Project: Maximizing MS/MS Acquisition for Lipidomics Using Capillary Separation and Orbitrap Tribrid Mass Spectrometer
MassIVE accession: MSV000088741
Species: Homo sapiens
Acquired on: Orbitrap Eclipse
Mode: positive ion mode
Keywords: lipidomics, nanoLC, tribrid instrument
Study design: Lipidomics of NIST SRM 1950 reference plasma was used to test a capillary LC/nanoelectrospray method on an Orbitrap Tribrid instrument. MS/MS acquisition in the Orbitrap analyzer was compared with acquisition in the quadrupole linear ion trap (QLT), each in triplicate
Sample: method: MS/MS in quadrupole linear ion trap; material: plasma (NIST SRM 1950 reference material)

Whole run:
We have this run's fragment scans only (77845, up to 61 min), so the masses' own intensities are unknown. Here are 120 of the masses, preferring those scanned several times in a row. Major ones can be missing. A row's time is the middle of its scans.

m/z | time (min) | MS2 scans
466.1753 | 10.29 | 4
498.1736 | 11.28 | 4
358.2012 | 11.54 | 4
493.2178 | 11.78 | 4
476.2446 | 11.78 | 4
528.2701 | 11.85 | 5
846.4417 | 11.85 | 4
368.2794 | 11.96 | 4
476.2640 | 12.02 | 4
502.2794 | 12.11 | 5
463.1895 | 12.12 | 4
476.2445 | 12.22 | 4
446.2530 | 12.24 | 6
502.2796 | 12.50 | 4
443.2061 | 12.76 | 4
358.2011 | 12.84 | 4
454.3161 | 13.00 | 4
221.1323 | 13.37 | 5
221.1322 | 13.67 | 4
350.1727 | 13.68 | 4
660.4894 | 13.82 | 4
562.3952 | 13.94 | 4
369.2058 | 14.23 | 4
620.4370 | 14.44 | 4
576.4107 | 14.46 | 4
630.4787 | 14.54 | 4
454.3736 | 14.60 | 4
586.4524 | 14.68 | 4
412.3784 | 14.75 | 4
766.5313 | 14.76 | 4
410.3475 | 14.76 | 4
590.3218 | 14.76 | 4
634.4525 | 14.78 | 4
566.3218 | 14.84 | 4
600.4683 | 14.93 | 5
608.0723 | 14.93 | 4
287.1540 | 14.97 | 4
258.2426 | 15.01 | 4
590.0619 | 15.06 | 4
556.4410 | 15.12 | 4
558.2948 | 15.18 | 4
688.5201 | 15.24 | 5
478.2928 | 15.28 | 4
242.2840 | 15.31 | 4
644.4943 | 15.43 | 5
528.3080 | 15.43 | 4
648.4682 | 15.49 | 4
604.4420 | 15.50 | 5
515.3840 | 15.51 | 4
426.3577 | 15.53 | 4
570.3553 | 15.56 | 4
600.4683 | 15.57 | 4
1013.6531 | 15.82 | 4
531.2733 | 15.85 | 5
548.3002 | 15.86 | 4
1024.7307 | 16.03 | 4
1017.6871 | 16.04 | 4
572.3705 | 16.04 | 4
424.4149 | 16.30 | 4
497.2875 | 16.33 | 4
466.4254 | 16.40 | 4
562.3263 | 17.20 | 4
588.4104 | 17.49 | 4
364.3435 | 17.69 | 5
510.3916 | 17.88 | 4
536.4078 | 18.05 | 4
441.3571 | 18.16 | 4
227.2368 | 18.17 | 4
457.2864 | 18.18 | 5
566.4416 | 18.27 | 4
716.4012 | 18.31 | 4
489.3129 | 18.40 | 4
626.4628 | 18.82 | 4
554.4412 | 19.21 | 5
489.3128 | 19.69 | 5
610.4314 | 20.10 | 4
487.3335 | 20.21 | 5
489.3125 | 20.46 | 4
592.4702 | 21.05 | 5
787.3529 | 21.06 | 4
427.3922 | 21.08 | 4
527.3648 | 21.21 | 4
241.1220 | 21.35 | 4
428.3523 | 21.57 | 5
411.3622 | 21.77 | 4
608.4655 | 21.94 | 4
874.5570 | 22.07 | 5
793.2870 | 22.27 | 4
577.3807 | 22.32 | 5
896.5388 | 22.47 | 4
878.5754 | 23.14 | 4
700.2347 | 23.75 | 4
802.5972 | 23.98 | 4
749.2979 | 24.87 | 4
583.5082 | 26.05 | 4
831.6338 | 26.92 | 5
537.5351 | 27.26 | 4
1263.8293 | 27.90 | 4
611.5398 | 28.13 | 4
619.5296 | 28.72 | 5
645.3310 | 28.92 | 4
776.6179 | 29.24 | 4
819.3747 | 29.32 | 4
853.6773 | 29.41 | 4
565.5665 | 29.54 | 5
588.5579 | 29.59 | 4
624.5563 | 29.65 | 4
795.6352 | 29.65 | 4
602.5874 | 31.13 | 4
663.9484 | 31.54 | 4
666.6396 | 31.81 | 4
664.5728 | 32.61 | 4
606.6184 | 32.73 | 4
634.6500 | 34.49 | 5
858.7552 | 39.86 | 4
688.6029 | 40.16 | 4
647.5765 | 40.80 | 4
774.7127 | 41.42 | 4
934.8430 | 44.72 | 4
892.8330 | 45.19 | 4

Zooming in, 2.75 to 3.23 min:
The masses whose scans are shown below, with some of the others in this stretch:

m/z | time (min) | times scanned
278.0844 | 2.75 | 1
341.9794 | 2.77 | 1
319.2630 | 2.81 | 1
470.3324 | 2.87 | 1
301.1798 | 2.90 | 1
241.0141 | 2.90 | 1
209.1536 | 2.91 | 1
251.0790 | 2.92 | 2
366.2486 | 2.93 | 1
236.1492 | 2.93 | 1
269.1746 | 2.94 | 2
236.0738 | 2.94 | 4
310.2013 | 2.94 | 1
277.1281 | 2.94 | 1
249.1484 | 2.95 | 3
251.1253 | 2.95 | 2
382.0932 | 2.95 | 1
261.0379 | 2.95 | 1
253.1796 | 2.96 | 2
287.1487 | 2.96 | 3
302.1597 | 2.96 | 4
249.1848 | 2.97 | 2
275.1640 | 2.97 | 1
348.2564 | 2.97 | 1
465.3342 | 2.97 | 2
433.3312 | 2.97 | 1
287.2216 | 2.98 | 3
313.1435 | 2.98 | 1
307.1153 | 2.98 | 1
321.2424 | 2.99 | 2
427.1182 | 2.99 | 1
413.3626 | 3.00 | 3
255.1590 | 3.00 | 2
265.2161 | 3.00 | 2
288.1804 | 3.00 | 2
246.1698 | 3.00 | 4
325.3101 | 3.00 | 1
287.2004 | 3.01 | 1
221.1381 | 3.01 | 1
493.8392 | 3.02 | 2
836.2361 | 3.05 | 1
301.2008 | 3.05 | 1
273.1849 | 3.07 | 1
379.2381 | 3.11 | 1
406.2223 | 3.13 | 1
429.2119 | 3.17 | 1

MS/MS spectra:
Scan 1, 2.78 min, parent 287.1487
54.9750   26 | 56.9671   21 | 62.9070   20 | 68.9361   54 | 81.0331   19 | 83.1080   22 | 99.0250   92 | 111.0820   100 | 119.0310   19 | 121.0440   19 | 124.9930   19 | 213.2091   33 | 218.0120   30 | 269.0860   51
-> No annotation.

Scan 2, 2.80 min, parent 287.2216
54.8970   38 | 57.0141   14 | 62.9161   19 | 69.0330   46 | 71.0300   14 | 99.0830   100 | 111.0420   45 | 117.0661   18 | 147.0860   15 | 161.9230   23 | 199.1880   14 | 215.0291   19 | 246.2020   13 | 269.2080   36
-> Ion formula probably C16H31O4+. Some main peaks are unassigned, so the spectrum may be mixed.

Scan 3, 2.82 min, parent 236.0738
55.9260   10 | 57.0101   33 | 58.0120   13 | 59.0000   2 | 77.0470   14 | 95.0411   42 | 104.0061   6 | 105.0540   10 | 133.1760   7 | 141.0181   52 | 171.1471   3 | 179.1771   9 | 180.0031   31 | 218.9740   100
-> Composition C12H14NO2S+; not identified further. This scan alone may not settle the call. Some main peaks are unassigned, so the spectrum may be mixed.

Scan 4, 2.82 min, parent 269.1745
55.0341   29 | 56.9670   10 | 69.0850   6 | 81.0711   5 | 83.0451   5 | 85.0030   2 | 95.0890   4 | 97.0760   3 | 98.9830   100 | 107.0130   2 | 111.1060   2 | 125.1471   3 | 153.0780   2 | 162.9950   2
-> Composition C15H25O4+; not identified further. This scan alone may not settle the call. Some main peaks are unassigned, so the spectrum may be mixed.

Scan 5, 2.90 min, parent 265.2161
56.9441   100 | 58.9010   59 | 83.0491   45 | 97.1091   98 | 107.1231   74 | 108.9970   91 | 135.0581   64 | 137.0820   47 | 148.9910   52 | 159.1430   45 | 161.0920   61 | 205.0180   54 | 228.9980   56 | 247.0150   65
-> Ion formula probably C17H29O2+. Some main peaks are unassigned, so the spectrum may be mixed.

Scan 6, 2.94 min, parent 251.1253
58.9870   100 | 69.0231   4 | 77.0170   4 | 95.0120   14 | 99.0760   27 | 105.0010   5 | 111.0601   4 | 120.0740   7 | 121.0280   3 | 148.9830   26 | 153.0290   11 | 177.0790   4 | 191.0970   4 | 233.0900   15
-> Ion formula probably C12H20NaO4+. This ion alone may not settle the call. Some main peaks are unassigned, so the spectrum may be mixed.

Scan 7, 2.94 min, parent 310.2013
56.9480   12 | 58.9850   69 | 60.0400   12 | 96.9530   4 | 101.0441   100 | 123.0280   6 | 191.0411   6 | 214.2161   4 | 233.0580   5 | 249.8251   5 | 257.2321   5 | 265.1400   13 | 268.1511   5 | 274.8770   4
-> Ion formula probably C17H28NO4+. Some main peaks are unassigned, so the spectrum may be mixed.

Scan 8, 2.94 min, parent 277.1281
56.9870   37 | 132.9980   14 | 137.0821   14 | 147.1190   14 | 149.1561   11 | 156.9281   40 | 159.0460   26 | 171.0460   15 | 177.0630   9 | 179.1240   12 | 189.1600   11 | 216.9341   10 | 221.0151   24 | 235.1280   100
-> Unknown.

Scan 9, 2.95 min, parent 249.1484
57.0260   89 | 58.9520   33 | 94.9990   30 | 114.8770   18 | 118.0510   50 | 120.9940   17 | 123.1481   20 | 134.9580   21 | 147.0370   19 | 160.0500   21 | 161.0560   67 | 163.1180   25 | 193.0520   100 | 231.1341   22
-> Ion formula probably C15H21O3+. Some main peaks are unassigned, so the spectrum may be mixed.

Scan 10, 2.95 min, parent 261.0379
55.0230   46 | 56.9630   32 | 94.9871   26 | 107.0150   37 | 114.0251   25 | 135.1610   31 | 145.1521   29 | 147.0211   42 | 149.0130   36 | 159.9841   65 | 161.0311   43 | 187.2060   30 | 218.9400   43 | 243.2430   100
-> Unassigned.

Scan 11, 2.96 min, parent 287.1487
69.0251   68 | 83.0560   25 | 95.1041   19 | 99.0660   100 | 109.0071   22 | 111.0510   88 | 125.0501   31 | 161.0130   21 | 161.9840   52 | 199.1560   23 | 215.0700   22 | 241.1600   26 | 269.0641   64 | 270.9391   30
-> Unassigned.

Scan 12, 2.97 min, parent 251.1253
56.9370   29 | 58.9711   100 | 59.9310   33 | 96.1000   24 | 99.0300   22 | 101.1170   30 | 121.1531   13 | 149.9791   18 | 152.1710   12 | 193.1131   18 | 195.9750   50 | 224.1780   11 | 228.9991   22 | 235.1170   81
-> Ion formula probably C12H20NaO4+. This ion alone may not settle the call. Some main peaks are unassigned, so the spectrum may be mixed.

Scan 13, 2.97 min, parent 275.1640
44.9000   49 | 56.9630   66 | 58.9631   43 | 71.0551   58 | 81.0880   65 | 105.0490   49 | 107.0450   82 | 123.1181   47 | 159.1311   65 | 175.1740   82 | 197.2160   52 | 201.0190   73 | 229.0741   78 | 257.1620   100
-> Ion formula probably C17H23O3+. Some main peaks are unassigned, so the spectrum may be mixed.

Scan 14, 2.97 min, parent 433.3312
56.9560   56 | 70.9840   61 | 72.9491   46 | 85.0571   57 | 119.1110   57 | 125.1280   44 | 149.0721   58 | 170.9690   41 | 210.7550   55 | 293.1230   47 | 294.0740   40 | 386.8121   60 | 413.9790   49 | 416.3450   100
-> Ion formula probably C27H45O4+. Some main peaks are unassigned, so the spectrum may be mixed.

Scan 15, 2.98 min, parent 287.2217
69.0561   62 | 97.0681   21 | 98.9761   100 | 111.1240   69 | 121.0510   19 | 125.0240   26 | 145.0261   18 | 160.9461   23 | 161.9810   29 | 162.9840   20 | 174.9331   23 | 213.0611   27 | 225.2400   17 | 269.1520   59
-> Ion formula probably C16H31O4+. Some main peaks are unassigned, so the spectrum may be mixed.

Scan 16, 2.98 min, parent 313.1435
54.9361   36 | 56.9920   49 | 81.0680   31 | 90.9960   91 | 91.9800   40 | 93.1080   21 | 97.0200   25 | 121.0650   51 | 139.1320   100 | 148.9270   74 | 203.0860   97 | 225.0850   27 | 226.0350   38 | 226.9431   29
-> Ion formula probably C19H21O4+. Some main peaks are unassigned, so the spectrum may be mixed.

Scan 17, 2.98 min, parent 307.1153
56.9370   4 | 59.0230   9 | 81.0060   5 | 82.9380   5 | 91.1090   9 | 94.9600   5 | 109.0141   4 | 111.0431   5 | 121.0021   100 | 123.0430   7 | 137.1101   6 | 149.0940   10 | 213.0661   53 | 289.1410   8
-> Ion formula probably C14H20NaO6+. This ion alone may not settle the call. Some main peaks are unassigned, so the spectrum may be mixed.

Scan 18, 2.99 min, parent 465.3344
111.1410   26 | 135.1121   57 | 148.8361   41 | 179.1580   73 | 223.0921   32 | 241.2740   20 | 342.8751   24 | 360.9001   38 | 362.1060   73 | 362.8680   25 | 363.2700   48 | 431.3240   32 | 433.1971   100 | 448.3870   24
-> No annotation.

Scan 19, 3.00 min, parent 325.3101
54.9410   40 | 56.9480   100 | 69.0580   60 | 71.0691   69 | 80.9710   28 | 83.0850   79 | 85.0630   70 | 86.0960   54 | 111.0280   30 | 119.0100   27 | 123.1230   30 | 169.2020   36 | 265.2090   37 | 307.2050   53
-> Unassigned.

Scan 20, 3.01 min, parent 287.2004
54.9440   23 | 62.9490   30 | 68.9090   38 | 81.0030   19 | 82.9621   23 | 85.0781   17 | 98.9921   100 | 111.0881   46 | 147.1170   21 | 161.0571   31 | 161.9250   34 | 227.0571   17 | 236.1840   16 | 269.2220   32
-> Ion formula probably C19H27O2+. This scan alone may not settle the call. Some main peaks are unassigned, so the spectrum may be mixed.

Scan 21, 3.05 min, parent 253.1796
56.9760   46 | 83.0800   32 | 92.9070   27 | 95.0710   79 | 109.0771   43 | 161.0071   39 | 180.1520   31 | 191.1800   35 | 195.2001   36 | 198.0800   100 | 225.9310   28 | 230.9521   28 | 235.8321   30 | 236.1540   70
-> Ion formula probably C15H25O3+. This ion alone may not settle the call. Some main peaks are unassigned, so the spectrum may be mixed.

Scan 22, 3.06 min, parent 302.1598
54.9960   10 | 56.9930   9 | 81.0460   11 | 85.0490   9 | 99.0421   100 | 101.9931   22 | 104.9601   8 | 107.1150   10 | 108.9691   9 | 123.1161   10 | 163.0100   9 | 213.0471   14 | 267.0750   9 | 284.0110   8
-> Composition C14H24NO6+; not identified further. This scan alone may not settle the call. Some main peaks are unassigned, so the spectrum may be mixed.

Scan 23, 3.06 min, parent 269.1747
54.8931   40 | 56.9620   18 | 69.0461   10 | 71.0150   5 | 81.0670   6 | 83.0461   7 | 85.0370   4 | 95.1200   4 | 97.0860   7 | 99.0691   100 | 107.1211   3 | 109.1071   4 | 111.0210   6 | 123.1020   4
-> Composition C15H25O4+; not identified further. This scan alone may not settle the call. Some main peaks are unassigned, so the spectrum may be mixed.

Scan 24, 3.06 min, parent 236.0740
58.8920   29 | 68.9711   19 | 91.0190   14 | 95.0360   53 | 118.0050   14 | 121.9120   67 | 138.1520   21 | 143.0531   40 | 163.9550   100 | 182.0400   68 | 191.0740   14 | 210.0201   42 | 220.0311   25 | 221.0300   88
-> Composition C12H14NO2S+; not identified further. This scan alone may not settle the call. Some main peaks are unassigned, so the spectrum may be mixed.

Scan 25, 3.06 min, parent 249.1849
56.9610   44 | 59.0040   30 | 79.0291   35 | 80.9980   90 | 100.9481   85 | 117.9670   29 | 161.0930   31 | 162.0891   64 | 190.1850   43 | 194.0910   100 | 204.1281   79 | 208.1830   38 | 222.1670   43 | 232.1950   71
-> Not annotated.

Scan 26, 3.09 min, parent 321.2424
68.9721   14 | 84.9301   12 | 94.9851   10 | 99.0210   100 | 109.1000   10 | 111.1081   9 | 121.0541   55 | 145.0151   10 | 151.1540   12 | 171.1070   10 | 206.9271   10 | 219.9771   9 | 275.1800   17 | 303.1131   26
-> Ion formula probably C20H33O3+. Some main peaks are unassigned, so the spectrum may be mixed.

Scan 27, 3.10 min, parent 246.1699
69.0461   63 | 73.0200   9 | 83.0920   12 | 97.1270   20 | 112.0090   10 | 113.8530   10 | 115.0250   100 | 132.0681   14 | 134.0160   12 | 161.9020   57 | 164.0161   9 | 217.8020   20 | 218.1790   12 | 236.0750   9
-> Ion formula probably C12H24NO4+. Some main peaks are unassigned, so the spectrum may be mixed.

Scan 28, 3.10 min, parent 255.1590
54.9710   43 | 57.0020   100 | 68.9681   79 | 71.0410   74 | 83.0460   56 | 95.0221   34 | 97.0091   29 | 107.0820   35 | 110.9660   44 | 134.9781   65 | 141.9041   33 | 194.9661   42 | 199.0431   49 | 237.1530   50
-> Ion formula probably C14H23O4+. This ion alone may not settle the call. Some main peaks are unassigned, so the spectrum may be mixed.

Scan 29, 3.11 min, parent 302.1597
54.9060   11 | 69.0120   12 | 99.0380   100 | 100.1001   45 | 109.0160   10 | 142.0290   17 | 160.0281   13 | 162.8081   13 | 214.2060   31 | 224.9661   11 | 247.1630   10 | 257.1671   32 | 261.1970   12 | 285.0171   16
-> Composition C14H24NO6+; not identified further. This scan alone may not settle the call. Some main peaks are unassigned, so the spectrum may be mixed.

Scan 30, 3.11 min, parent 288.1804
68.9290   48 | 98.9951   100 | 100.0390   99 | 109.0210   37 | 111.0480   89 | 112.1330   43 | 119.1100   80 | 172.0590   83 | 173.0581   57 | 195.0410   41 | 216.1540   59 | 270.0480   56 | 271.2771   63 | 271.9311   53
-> Ion formula probably C14H26NO5+. Some main peaks are unassigned, so the spectrum may be mixed.

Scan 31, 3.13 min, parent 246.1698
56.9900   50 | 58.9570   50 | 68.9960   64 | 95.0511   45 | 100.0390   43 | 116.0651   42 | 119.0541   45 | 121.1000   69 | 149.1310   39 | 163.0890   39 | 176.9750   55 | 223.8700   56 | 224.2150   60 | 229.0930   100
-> Ion formula probably C12H24NO4+. Some main peaks are unassigned, so the spectrum may be mixed.

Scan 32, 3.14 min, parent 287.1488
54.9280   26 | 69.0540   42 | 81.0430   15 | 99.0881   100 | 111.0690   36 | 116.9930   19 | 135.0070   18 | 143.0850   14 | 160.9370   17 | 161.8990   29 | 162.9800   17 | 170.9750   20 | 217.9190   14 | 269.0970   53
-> No annotation.

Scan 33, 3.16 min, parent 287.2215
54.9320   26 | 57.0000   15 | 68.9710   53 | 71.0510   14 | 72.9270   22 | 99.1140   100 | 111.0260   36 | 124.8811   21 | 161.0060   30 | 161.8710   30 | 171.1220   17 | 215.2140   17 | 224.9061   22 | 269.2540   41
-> Ion formula probably C16H31O4+. Some main peaks are unassigned, so the spectrum may be mixed.

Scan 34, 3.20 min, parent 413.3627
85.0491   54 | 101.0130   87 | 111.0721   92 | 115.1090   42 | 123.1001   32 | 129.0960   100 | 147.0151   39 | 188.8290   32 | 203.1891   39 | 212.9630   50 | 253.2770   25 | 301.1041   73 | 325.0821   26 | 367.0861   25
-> Not annotated.

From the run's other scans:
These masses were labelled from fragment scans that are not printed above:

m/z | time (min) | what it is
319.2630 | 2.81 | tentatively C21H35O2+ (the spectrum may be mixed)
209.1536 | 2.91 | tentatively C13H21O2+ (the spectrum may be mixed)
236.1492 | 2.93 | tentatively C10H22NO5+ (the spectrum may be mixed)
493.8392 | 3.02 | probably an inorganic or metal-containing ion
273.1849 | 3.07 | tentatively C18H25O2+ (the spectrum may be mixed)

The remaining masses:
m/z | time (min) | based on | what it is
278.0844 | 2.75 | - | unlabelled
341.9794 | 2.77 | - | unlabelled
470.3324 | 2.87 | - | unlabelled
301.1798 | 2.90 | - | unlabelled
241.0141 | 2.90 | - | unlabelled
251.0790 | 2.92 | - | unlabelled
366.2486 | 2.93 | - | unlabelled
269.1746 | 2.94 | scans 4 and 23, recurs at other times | probably C15H25O4+ (the spectrum may be mixed) (perhaps background, or a peak's tail)
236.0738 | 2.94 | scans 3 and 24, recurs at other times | probably C12H14NO2S+ (the spectrum may be mixed) (perhaps background, or a peak's tail)
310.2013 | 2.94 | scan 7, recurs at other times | tentatively C17H28NO4+ (the spectrum may be mixed) (perhaps background, or a peak's tail)
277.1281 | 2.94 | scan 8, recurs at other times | unlabelled (perhaps background, or a peak's tail)
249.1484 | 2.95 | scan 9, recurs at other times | tentatively C15H21O3+ (the spectrum may be mixed) (perhaps background, or a peak's tail)
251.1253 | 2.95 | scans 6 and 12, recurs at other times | tentatively C12H20NaO4+ (the spectrum may be mixed) (perhaps background, or a peak's tail)
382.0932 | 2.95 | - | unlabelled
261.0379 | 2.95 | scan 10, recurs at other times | unlabelled (perhaps background, or a peak's tail)
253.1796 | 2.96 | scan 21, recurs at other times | tentatively C15H25O3+ (the spectrum may be mixed) (perhaps background, or a peak's tail)
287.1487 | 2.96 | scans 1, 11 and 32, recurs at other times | unlabelled (perhaps background, or a peak's tail)
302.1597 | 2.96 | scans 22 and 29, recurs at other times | probably C14H24NO6+ (the spectrum may be mixed) (perhaps background, or a peak's tail)
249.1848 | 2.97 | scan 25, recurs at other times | unlabelled (perhaps background, or a peak's tail)
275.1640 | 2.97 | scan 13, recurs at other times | tentatively C17H23O3+ (the spectrum may be mixed) (perhaps background, or a peak's tail)
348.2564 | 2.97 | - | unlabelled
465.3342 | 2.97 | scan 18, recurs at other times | unlabelled (perhaps background, or a peak's tail)
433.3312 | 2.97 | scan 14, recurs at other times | tentatively C27H45O4+ (the spectrum may be mixed) (perhaps background, or a peak's tail)
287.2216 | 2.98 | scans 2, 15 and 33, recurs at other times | tentatively C16H31O4+ (the spectrum may be mixed) (perhaps background, or a peak's tail)
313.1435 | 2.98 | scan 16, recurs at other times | tentatively C19H21O4+ (the spectrum may be mixed) (perhaps background, or a peak's tail)
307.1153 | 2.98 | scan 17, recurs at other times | tentatively C14H20NaO6+ (the spectrum may be mixed) (perhaps background, or a peak's tail)
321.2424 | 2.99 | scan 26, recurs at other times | tentatively C20H33O3+ (the spectrum may be mixed) (perhaps background, or a peak's tail)
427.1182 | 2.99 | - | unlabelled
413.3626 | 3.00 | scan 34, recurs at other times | unlabelled (perhaps background, or a peak's tail)
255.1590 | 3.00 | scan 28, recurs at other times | tentatively C14H23O4+ (the spectrum may be mixed) (perhaps background, or a peak's tail)
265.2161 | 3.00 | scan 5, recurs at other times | tentatively C17H29O2+ (the spectrum may be mixed) (perhaps background, or a peak's tail)
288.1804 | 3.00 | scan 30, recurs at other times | tentatively C14H26NO5+ (the spectrum may be mixed) (perhaps background, or a peak's tail)
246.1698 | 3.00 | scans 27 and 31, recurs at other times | tentatively C12H24NO4+ (the spectrum may be mixed) (perhaps background, or a peak's tail)
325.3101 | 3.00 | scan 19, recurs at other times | unlabelled (perhaps background, or a peak's tail)
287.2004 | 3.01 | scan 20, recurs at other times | tentatively C19H27O2+ (the spectrum may be mixed) (perhaps background, or a peak's tail)
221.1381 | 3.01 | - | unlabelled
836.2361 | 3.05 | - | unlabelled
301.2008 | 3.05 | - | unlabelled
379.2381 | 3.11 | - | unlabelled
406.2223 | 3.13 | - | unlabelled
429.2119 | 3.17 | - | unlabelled